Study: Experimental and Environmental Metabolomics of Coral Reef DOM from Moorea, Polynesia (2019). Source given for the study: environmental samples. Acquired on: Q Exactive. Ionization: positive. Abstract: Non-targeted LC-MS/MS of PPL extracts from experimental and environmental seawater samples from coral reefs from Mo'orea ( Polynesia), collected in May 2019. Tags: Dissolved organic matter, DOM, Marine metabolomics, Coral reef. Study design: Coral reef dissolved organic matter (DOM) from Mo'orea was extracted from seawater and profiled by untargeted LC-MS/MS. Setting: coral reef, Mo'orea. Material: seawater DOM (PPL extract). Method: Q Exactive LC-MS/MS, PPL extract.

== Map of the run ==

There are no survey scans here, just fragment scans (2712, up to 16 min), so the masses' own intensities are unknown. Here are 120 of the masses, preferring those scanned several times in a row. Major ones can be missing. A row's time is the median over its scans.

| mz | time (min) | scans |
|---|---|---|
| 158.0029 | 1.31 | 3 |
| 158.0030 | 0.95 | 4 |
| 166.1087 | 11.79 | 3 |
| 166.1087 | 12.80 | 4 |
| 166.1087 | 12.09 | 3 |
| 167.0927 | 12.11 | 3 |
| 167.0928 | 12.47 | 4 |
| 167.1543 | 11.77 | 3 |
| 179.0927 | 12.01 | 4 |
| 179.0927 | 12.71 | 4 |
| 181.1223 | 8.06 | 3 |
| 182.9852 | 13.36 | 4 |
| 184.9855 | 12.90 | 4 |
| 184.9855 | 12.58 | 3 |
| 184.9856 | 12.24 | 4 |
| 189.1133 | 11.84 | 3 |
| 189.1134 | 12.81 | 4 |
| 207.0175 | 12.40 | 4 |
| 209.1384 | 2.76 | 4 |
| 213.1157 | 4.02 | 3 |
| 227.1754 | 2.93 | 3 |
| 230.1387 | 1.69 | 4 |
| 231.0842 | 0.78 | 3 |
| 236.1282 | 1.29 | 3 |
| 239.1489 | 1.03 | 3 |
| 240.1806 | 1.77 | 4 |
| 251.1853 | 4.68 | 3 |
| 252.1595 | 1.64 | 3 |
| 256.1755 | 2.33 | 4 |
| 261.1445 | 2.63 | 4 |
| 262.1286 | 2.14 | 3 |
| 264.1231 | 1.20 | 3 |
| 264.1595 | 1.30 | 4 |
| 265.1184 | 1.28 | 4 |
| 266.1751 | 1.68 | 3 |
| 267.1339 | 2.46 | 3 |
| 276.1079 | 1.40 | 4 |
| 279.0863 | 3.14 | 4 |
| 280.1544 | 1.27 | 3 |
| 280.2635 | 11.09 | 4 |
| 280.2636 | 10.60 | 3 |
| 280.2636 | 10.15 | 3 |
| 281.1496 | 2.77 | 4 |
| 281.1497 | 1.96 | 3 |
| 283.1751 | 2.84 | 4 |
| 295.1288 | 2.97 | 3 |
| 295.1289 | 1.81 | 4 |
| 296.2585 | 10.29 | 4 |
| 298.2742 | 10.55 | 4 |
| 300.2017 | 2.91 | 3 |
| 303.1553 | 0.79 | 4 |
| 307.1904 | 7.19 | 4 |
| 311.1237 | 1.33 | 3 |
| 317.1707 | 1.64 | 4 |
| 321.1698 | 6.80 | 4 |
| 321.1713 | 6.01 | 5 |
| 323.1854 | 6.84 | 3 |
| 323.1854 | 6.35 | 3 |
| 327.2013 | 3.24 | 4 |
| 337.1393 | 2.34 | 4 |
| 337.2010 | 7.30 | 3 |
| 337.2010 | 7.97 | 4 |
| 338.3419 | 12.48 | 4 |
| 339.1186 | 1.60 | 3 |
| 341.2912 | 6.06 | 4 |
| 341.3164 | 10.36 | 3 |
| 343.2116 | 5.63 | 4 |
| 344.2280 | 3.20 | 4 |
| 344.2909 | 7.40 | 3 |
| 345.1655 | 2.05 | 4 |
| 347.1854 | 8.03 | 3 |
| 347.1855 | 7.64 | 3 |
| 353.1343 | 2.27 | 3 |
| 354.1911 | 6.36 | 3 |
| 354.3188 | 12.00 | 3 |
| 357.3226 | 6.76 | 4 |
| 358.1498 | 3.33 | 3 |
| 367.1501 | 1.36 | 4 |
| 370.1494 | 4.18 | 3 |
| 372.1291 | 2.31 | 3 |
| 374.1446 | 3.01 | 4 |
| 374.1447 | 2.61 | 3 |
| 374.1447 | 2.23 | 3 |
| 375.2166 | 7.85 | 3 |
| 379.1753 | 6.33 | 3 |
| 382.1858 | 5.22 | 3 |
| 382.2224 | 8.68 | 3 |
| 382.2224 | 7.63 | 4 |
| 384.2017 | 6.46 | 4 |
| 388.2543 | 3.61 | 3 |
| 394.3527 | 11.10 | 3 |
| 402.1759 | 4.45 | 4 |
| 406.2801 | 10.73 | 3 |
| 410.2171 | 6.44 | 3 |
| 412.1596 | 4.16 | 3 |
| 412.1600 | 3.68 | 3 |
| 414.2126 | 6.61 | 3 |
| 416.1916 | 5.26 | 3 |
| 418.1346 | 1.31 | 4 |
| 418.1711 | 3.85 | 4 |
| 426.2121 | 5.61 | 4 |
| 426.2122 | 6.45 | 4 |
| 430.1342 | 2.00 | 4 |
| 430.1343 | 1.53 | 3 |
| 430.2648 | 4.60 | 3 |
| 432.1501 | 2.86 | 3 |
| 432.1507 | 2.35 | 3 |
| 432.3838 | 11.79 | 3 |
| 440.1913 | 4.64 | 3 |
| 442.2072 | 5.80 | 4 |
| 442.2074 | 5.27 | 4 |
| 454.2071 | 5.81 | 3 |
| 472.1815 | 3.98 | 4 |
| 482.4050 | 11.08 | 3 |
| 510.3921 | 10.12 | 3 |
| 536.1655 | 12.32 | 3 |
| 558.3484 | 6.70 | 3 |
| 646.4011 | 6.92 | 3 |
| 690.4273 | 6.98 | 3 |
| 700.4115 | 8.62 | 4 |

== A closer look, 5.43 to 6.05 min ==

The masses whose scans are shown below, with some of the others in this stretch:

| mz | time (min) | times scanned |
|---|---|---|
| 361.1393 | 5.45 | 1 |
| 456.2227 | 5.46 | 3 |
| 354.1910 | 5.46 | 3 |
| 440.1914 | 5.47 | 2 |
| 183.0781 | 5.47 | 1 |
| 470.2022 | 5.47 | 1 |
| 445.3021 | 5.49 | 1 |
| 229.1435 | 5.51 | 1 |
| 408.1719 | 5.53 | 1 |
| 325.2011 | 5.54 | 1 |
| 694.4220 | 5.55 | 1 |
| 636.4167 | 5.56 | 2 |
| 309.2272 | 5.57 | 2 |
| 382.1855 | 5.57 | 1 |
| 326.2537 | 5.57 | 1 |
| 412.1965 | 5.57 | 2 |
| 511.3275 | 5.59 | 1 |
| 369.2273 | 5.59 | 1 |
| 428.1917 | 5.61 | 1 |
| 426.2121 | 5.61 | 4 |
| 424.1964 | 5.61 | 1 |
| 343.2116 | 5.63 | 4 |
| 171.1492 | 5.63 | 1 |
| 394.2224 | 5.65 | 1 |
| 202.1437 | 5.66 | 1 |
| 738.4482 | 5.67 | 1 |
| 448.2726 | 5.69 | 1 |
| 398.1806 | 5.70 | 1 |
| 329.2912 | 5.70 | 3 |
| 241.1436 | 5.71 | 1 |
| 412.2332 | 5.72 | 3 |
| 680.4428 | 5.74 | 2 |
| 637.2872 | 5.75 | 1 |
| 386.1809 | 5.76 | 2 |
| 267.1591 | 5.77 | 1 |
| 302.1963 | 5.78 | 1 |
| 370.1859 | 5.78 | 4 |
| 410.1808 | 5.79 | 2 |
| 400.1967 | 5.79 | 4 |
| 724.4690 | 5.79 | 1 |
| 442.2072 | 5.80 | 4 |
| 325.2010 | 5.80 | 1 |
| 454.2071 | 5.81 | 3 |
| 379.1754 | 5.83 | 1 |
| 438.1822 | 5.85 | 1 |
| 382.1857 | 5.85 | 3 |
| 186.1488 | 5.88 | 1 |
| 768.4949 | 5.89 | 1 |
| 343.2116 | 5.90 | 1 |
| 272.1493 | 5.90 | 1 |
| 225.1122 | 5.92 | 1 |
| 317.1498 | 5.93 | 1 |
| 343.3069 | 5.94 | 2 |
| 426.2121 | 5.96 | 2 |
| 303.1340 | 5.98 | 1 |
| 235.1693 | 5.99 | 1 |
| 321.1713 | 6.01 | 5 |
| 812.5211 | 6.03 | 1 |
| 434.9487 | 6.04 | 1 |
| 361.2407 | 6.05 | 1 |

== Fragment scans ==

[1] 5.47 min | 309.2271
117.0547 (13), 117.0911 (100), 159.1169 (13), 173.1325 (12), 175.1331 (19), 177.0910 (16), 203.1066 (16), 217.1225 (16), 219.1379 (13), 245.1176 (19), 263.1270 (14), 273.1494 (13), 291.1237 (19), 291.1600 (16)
C15H33O6+; most likely C15H32O6 as [M+H]+. No structure assigned.

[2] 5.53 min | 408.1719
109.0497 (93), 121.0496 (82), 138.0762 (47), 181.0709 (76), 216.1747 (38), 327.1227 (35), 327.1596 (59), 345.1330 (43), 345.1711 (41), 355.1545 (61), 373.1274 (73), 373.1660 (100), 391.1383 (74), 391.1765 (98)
Fragments with one fitting formula: 121.0496 C4H9O4+, 109.0497 C3H9O4+.

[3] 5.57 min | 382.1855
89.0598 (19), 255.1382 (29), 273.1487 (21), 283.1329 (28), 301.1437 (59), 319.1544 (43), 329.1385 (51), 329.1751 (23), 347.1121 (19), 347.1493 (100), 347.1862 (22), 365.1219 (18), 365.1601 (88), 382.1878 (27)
Composition C19H28NO7+; not identified further. Estimated probability 1.00.
Fragment ions:
- 89.0598 C4H9O2+
- 255.1382 C17H19O2+
- 273.1487 C17H21O3+
- 283.1329 C18H19O3+
- 301.1437 C18H21O4+
- 319.1544 C18H23O5+
- 329.1385 C19H21O5+
- 347.1493 C19H23O6+
- 365.1601 C19H25O7+
- 382.1878 C19H28NO7+ (precursor)

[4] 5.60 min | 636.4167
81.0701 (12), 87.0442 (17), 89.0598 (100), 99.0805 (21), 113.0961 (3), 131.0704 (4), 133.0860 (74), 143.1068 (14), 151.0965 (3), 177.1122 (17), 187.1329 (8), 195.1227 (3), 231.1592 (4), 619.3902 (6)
C28H62NO14+; most likely C28H58O14 as [M+NH4]+. No structure assigned. Estimated probability 0.99.
Fragment ions:
- 81.0701 C6H9+
- 87.0442 C4H7O2+
- 89.0598 C4H9O2+
- 99.0805 C6H11O+
- 131.0704 C6H11O3+
- 133.0860 C6H13O3+
- 143.1068 C8H15O2+
- 177.1122 C8H17O4+
- 187.1329 C10H19O3+
- 231.1592 C12H23O4+
- 619.3902 C28H59O14+

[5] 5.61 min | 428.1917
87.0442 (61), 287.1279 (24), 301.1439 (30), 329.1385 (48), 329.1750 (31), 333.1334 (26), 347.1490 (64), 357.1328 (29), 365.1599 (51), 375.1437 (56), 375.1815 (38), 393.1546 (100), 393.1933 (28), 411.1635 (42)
C20H30NO9+; most likely C20H26O9 as [M+NH4]+. No structure assigned. Estimated probability 0.95.
Fragment ions:
- 87.0442 C4H7O2+
- 287.1279 C17H19O4+
- 301.1439 C18H21O4+
- 329.1385 C19H21O5+
- 333.1334 C18H21O6+
- 347.1490 C19H23O6+
- 357.1328 C20H21O6+
- 365.1599 C19H25O7+
- 375.1437 C20H23O7+
- 393.1546 C20H25O8+

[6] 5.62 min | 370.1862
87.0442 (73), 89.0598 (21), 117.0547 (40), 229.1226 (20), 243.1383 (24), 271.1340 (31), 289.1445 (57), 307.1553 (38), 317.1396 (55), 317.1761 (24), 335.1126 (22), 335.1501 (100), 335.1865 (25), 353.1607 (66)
C18H28NO7+; most likely C18H24O7 as [M+NH4]+. No structure assigned. Estimated probability 0.98.
Fragment ions:
- 87.0442 C4H7O2+
- 89.0598 C4H9O2+
- 117.0547 C5H9O3+
- 229.1226 C15H17O2+
- 243.1383 C16H19O2+
- 271.1340 C17H19O3+
- 289.1445 C17H21O4+
- 317.1396 C18H21O5+
- 335.1501 C18H23O6+
- 353.1607 C18H25O7+

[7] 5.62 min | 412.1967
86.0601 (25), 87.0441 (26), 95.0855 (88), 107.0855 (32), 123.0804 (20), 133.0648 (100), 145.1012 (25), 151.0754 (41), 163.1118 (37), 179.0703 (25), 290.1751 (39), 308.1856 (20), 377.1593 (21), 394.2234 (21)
Composition C20H30NO8+; not identified further. Estimated probability 0.99.
Fragment ions:
- 87.0441 C4H7O2+
- 95.0855 C7H11+
- 107.0855 C8H11+
- 123.0804 C8H11O+
- 133.0648 C9H9O+
- 145.1012 C11H13+
- 151.0754 C9H11O2+
- 163.1118 C11H15O+
- 179.0703 C10H11O3+
- 290.1751 C17H24NO3+
- 308.1856 C17H26NO4+
- 377.1593 C20H25O7+

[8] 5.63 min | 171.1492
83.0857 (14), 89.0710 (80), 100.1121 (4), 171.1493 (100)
C9H19N2O+; most likely C9H18N2O as [M+H]+. No structure assigned. Estimated probability 0.93.
Fragment ions:
- 83.0857 C6H11+
- 89.0710 C3H9N2O+
- 100.1121 C6H14N+
- 171.1493 C9H19N2O+ (precursor)
Chance of each structure for C9H18N2O [M+H]+:
- 2-amino-N-cyclohexylpropanamide, CC(N)C(=O)NC1CCCCC1 (0.08)
- 2-(methylamino)-N-(1-methylcyclopentyl)acetamide, CNCC(=O)NC1(C)CCCC1 (0.04)
- 1-Cyclohexyl-3-ethylurea, CCNC(=O)NC1CCCCC1 (0.04)
- none of these (0.84)

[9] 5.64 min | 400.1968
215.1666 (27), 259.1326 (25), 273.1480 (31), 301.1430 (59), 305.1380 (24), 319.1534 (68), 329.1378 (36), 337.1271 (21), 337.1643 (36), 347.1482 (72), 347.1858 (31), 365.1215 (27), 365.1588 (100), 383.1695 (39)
Composition C19H30NO8+; not identified further. Estimated probability 0.99.
Fragment ions:
- 215.1666 C15H21N+•
- 259.1326 C16H19O3+
- 273.1480 C17H21O3+
- 301.1430 C18H21O4+
- 305.1380 C17H21O5+
- 319.1534 C18H23O5+
- 329.1378 C19H21O5+
- 337.1643 C18H25O6+
- 347.1482 C19H23O6+
- 365.1588 C19H25O7+
- 383.1695 C19H27O8+

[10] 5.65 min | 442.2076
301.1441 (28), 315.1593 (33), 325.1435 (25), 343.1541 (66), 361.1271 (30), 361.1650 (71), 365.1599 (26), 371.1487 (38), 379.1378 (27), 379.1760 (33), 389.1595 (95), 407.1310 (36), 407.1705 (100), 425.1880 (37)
C21H32NO9+; most likely C21H28O9 as [M+NH4]+. No structure assigned. Estimated probability 0.97.
Fragment ions:
- 301.1441 C18H21O4+
- 315.1593 C19H23O4+
- 325.1435 C20H21O4+
- 343.1541 C20H23O5+
- 361.1650 C20H25O6+
- 365.1599 C19H25O7+
- 371.1487 C21H23O6+
- 379.1760 C20H27O7+
- 389.1595 C21H25O7+
- 407.1705 C21H27O8+

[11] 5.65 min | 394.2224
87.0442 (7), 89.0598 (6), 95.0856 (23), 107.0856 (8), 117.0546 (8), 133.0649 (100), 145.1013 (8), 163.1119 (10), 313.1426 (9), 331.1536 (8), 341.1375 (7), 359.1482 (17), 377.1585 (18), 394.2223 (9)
Composition C21H32NO6+; not identified further. Estimated probability 0.98.
Fragment ions:
- 87.0442 C4H7O2+
- 95.0856 C7H11+
- 107.0856 C8H11+
- 117.0546 C5H9O3+
- 133.0649 C9H9O+
- 145.1013 C11H13+
- 163.1119 C11H15O+
- 331.1536 C19H23O5+
- 394.2223 C21H32NO6+ (precursor)

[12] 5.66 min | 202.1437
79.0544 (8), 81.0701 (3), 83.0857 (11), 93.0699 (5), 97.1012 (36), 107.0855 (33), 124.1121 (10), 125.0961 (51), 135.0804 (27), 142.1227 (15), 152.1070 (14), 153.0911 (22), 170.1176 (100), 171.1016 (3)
Composition C10H20NO3+; not identified further. Estimated probability 1.00. Class: Fatty Acyls.
Fragment ions:
- 79.0544 C6H7+
- 83.0857 C6H11+
- 93.0699 C7H9+
- 97.1012 C7H13+
- 107.0855 C8H11+
- 124.1121 C8H14N+
- 125.0961 C8H13O+
- 135.0804 C9H11O+
- 142.1227 C8H16NO+
- 152.1070 C9H14NO+
- 153.0911 C9H13O2+
- 170.1176 C9H16NO2+

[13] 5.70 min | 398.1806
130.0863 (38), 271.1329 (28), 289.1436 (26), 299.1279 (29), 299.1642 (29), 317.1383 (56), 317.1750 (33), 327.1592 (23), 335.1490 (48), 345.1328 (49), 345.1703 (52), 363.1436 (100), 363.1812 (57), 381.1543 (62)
Composition C19H28NO8+; not identified further. Estimated probability 1.00.
Fragment ions:
- 271.1329 C17H19O3+
- 289.1436 C17H21O4+
- 299.1279 C18H19O4+
- 317.1383 C18H21O5+
- 335.1490 C18H23O6+
- 345.1328 C19H21O6+
- 363.1436 C19H23O7+
- 381.1543 C19H25O8+

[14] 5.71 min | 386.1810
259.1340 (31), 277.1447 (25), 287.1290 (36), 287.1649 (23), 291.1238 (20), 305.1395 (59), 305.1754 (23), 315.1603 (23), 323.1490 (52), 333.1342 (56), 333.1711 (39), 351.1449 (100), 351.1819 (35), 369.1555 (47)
C18H28NO8+; most likely C18H24O8 as [M+NH4]+. No structure assigned. Estimated probability 0.97.
Fragment ions:
- 259.1340 C16H19O3+
- 291.1238 C16H19O5+
- 305.1395 C17H21O5+
- 323.1490 C17H23O6+
- 333.1342 C18H21O6+
- 351.1449 C18H23O7+
- 369.1555 C18H25O8+

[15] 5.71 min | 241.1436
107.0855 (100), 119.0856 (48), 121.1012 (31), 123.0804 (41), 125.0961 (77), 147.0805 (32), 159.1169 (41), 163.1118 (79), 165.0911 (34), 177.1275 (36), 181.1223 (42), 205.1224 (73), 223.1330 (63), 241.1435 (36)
Composition C13H21O4+; not identified further. Estimated probability 1.00.
Fragment ions:
- 107.0855 C8H11+
- 119.0856 C9H11+
- 121.1012 C9H13+
- 123.0804 C8H11O+
- 125.0961 C8H13O+
- 147.0805 C10H11O+
- 159.1169 C12H15+
- 163.1118 C11H15O+
- 165.0911 C10H13O2+
- 177.1275 C12H17O+
- 181.1223 C11H17O2+
- 205.1224 C13H17O2+
- 223.1330 C13H19O3+
- 241.1435 C13H21O4+ (precursor)

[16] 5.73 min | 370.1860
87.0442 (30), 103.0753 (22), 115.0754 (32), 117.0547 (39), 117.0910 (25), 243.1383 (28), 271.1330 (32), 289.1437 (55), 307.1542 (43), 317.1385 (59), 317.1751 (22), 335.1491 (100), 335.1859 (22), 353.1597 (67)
C18H28NO7+; most likely C18H24O7 as [M+NH4]+. No structure assigned. Estimated probability 0.96.
Fragment ions:
- 87.0442 C4H7O2+
- 103.0753 C5H11O2+
- 115.0754 C6H11O2+
- 117.0547 C5H9O3+
- 117.0910 C6H13O2+
- 243.1383 C16H19O2+
- 271.1330 C17H19O3+
- 289.1437 C17H21O4+
- 307.1542 C17H23O5+
- 317.1385 C18H21O5+
- 335.1491 C18H23O6+
- 353.1597 C18H25O7+

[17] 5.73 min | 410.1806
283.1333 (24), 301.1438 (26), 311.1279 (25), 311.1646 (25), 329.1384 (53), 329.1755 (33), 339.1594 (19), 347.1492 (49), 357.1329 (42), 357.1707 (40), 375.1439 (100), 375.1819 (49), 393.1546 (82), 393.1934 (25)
C20H28NO8+; most likely C20H24O8 as [M+NH4]+. No structure assigned. Estimated probability 0.95.
Fragment ions:
- 283.1333 C18H19O3+
- 301.1438 C18H21O4+
- 311.1279 C19H19O4+
- 329.1384 C19H21O5+
- 347.1492 C19H23O6+
- 357.1329 C20H21O6+
- 375.1439 C20H23O7+
- 393.1546 C20H25O8+

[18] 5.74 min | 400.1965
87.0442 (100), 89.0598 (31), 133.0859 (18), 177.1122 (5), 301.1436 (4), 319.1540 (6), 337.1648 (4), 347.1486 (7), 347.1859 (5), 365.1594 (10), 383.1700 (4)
C19H30NO8+; most likely C19H26O8 as [M+NH4]+. No structure assigned. Estimated probability 0.91.
Fragment ions:
- 87.0442 C4H7O2+
- 89.0598 C4H9O2+
- 133.0859 C6H13O3+
- 177.1122 C8H17O4+
- 301.1436 C18H21O4+
- 319.1540 C18H23O5+
- 347.1486 C19H23O6+
- 365.1594 C19H25O7+
- 383.1700 C19H27O8+

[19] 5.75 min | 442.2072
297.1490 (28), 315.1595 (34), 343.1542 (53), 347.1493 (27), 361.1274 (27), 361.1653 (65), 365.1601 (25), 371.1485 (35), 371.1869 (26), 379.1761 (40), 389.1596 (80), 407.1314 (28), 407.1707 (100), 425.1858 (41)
C21H32NO9+; most likely C21H28O9 as [M+NH4]+. No structure assigned. Estimated probability 0.96.
Fragment ions:
- 297.1490 C19H21O3+
- 315.1595 C19H23O4+
- 343.1542 C20H23O5+
- 347.1493 C19H23O6+
- 361.1274 C19H21O7+
- 361.1653 C20H25O6+
- 365.1601 C19H25O7+
- 371.1485 C21H23O6+
- 379.1761 C20H27O7+
- 389.1596 C21H25O7+
- 407.1707 C21H27O8+

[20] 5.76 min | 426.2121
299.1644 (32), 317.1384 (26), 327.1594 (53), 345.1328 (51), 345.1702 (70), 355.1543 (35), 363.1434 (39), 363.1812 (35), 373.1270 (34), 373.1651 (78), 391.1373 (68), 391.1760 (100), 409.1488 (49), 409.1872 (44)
C21H32NO8+; most likely C21H28O8 as [M+NH4]+. No structure assigned. Estimated probability 0.96.
Fragment ions:
- 299.1644 C19H23O3+
- 317.1384 C18H21O5+
- 327.1594 C20H23O4+
- 345.1328 C19H21O6+
- 345.1702 C20H25O5+
- 355.1543 C21H23O5+
- 363.1434 C19H23O7+
- 363.1812 C20H27O6+
- 373.1651 C21H25O6+
- 391.1760 C21H27O7+
- 409.1872 C21H29O8+

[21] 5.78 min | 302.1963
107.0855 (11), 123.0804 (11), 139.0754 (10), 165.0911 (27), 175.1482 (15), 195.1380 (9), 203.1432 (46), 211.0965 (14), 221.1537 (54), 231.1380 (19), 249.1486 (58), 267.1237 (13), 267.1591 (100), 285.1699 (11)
C15H28NO5+; most likely C15H24O5 as [M+NH4]+. No structure assigned. Estimated probability 0.96.
Fragment ions:
- 107.0855 C8H11+
- 123.0804 C8H11O+
- 139.0754 C8H11O2+
- 165.0911 C10H13O2+
- 175.1482 C13H19+
- 195.1380 C12H19O2+
- 203.1432 C14H19O+
- 221.1537 C14H21O2+
- 231.1380 C15H19O2+
- 249.1486 C15H21O3+
- 267.1591 C15H23O4+
- 285.1699 C15H25O5+

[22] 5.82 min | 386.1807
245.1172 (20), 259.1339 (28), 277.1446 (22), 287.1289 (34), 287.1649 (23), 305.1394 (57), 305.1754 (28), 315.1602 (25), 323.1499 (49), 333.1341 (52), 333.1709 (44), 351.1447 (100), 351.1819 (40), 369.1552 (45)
C18H28NO8+; most likely C18H24O8 as [M+NH4]+. No structure assigned. Estimated probability 0.96.
Fragment ions:
- 245.1172 C15H17O3+
- 259.1339 C16H19O3+
- 277.1446 C16H21O4+
- 287.1289 C17H19O4+
- 305.1394 C17H21O5+
- 323.1499 C17H23O6+
- 333.1341 C18H21O6+
- 351.1447 C18H23O7+
- 369.1552 C18H25O8+

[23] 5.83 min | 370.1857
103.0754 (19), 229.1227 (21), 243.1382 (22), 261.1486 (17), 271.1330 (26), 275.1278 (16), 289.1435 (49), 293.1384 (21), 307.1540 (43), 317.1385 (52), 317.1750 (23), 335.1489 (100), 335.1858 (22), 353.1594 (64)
C18H28NO7+; most likely C18H24O7 as [M+NH4]+. No structure assigned. Estimated probability 0.99.
Fragment ions:
- 103.0754 C5H11O2+
- 229.1227 C15H17O2+
- 243.1382 C16H19O2+
- 261.1486 C16H21O3+
- 271.1330 C17H19O3+
- 275.1278 C16H19O4+
- 289.1435 C17H21O4+
- 293.1384 C16H21O5+
- 307.1540 C17H23O5+
- 317.1385 C18H21O5+
- 335.1489 C18H23O6+
- 353.1594 C18H25O7+

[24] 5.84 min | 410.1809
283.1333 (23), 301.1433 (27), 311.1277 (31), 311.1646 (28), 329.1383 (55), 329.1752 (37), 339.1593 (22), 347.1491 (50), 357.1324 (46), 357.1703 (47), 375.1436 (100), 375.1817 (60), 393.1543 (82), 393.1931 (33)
C20H28NO8+; most likely C20H24O8 as [M+NH4]+. No structure assigned. Estimated probability 0.95.
Fragment ions:
- 283.1333 C18H19O3+
- 301.1433 C18H21O4+
- 311.1277 C19H19O4+
- 329.1383 C19H21O5+
- 347.1491 C19H23O6+
- 375.1436 C20H23O7+
- 393.1543 C20H25O8+

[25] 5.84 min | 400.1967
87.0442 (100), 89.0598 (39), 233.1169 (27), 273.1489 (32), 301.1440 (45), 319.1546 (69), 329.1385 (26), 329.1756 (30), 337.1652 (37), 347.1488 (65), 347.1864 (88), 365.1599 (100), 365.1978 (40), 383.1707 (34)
C19H30NO8+; most likely C19H26O8 as [M+NH4]+. No structure assigned. Estimated probability 0.94.
Fragment ions:
- 87.0442 C4H7O2+
- 89.0598 C4H9O2+
- 233.1169 C14H17O3+
- 273.1489 C17H21O3+
- 301.1440 C18H21O4+
- 319.1546 C18H23O5+
- 329.1385 C19H21O5+
- 337.1652 C18H25O6+
- 347.1488 C19H23O6+
- 365.1599 C19H25O7+
- 383.1707 C19H27O8+

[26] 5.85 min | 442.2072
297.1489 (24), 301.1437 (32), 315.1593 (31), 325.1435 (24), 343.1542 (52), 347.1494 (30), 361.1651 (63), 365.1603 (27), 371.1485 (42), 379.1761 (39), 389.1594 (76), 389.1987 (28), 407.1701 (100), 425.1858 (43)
C21H32NO9+; most likely C21H28O9 as [M+NH4]+. No structure assigned. Estimated probability 0.96.
Fragment ions:
- 297.1489 C19H21O3+
- 301.1437 C18H21O4+
- 315.1593 C19H23O4+
- 325.1435 C20H21O4+
- 343.1542 C20H23O5+
- 347.1494 C19H23O6+
- 361.1651 C20H25O6+
- 365.1603 C19H25O7+
- 371.1485 C21H23O6+
- 379.1761 C20H27O7+
- 389.1594 C21H25O7+
- 407.1701 C21H27O8+

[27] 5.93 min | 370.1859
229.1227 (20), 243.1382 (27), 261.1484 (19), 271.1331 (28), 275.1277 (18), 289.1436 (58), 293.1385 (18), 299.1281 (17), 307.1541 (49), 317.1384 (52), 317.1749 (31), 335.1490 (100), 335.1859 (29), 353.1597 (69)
C18H28NO7+; most likely C18H24O7 as [M+NH4]+. No structure assigned. Estimated probability 0.98.
Fragment ions:
- 229.1227 C15H17O2+
- 243.1382 C16H19O2+
- 261.1484 C16H21O3+
- 271.1331 C17H19O3+
- 275.1277 C16H19O4+
- 289.1436 C17H21O4+
- 293.1385 C16H21O5+
- 299.1281 C18H19O4+
- 307.1541 C17H23O5+
- 317.1384 C18H21O5+
- 335.1490 C18H23O6+
- 353.1597 C18H25O7+

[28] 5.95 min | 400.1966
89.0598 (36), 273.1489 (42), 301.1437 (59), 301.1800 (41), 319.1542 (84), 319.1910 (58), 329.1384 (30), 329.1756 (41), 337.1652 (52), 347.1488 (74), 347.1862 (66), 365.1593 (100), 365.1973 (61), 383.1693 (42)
Composition C19H30NO8+; not identified further. Estimated probability 0.99.
Fragment ions:
- 89.0598 C4H9O2+
- 273.1489 C17H21O3+
- 301.1437 C18H21O4+
- 319.1542 C18H23O5+
- 329.1384 C19H21O5+
- 337.1652 C18H25O6+
- 347.1488 C19H23O6+
- 365.1593 C19H25O7+
- 383.1693 C19H27O8+

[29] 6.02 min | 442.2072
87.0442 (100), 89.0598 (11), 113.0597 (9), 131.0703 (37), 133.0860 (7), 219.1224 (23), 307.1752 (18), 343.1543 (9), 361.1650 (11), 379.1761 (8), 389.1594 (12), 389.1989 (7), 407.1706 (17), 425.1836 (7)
C21H32NO9+; most likely C21H28O9 as [M+NH4]+. No structure assigned. Estimated probability 0.70.
Fragment ions:
- 87.0442 C4H7O2+
- 89.0598 C4H9O2+
- 113.0597 C6H9O2+
- 131.0703 C6H11O3+
- 133.0860 C6H13O3+
- 219.1224 C10H19O5+
- 307.1752 C14H27O7+
- 343.1543 C20H23O5+
- 361.1650 C20H25O6+
- 379.1761 C20H27O7+
- 389.1594 C21H25O7+
- 407.1706 C21H27O8+

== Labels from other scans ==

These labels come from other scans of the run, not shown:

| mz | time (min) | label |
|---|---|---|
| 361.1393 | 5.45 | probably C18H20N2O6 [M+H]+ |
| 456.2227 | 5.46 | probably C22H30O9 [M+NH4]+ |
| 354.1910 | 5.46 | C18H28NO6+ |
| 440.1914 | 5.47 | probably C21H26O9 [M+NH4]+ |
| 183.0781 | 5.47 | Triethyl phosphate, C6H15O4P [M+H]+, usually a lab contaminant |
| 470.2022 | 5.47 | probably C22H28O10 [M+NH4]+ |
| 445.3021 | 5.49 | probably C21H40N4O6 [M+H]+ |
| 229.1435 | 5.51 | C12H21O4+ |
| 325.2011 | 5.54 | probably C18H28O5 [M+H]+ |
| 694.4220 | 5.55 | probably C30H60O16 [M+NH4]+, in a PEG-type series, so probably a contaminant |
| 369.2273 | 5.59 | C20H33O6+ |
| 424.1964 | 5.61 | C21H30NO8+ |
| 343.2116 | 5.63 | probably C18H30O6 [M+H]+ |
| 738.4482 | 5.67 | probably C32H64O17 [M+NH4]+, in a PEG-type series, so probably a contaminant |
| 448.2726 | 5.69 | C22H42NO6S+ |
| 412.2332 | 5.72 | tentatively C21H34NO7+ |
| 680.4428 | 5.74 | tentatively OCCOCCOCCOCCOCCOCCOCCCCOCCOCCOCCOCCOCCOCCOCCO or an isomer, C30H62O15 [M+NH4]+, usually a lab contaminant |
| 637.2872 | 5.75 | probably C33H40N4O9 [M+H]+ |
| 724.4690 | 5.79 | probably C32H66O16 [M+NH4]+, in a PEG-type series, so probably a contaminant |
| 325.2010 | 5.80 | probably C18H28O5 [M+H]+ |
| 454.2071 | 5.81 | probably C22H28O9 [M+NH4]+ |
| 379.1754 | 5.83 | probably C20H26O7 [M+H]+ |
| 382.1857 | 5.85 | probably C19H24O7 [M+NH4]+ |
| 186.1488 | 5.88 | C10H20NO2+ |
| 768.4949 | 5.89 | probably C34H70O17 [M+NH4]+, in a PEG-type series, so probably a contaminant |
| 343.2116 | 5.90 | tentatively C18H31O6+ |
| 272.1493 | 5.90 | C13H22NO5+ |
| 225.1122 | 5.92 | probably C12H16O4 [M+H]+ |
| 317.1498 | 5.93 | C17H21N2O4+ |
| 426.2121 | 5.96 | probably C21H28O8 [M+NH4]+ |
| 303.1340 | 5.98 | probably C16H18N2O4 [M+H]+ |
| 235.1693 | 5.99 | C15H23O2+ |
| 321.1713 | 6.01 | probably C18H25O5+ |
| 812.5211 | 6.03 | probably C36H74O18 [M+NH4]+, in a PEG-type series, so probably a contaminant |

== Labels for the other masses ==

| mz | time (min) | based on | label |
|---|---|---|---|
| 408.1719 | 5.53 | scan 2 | not assigned |
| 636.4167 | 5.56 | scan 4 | probably C28H58O14 [M+NH4]+, in a PEG-type series, so probably a contaminant |
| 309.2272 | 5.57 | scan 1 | probably C15H32O6 [M+H]+ |
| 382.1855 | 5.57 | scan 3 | C19H28NO7+ |
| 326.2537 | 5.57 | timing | probably [M+NH4]+ of the molecule that gives 309.2272 (C15H32O6) |
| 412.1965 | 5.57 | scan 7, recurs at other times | C20H30NO8+ (perhaps background, or a peak's tail) |
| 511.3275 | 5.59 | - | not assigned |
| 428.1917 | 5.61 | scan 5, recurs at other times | probably C20H26O9 [M+NH4]+ (perhaps background, or a peak's tail) |
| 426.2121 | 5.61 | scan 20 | probably C21H28O8 [M+NH4]+ |
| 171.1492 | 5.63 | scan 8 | probably C9H18N2O [M+H]+ |
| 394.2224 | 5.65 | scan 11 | C21H32NO6+ |
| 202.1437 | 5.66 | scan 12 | C10H20NO3+ |
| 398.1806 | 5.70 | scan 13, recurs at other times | C19H28NO8+ (perhaps background, or a peak's tail) |
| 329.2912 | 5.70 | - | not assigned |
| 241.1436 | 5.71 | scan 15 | C13H21O4+ |
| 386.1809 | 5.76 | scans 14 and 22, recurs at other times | probably C18H24O8 [M+NH4]+ (perhaps background, or a peak's tail) |
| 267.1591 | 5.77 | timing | probably [M+H-H2O]+ of the molecule that gives 302.1963 (C15H24O5) |
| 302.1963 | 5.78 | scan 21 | probably C15H24O5 [M+NH4]+ |
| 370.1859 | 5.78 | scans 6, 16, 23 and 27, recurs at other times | probably C18H24O7 [M+NH4]+ (perhaps background, or a peak's tail) |
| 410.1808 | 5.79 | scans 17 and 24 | probably C20H24O8 [M+NH4]+ |
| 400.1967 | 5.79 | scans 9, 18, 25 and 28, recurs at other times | probably C19H26O8 [M+NH4]+ (perhaps background, or a peak's tail) |
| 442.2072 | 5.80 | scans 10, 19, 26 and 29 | probably C21H28O9 [M+NH4]+ |
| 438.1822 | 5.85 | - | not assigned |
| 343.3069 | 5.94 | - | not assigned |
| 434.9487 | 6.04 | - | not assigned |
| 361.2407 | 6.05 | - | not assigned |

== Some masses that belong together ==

- At 5.57 min, 2 masses probably come from one molecule, C15H32O6: 309.2272 [M+H]+ and 326.2537 [M+NH4]+.
- At 5.78 min, 2 masses probably come from one molecule, C15H24O5: 302.1963 [M+NH4]+ and 267.1591 [M+H-H2O]+.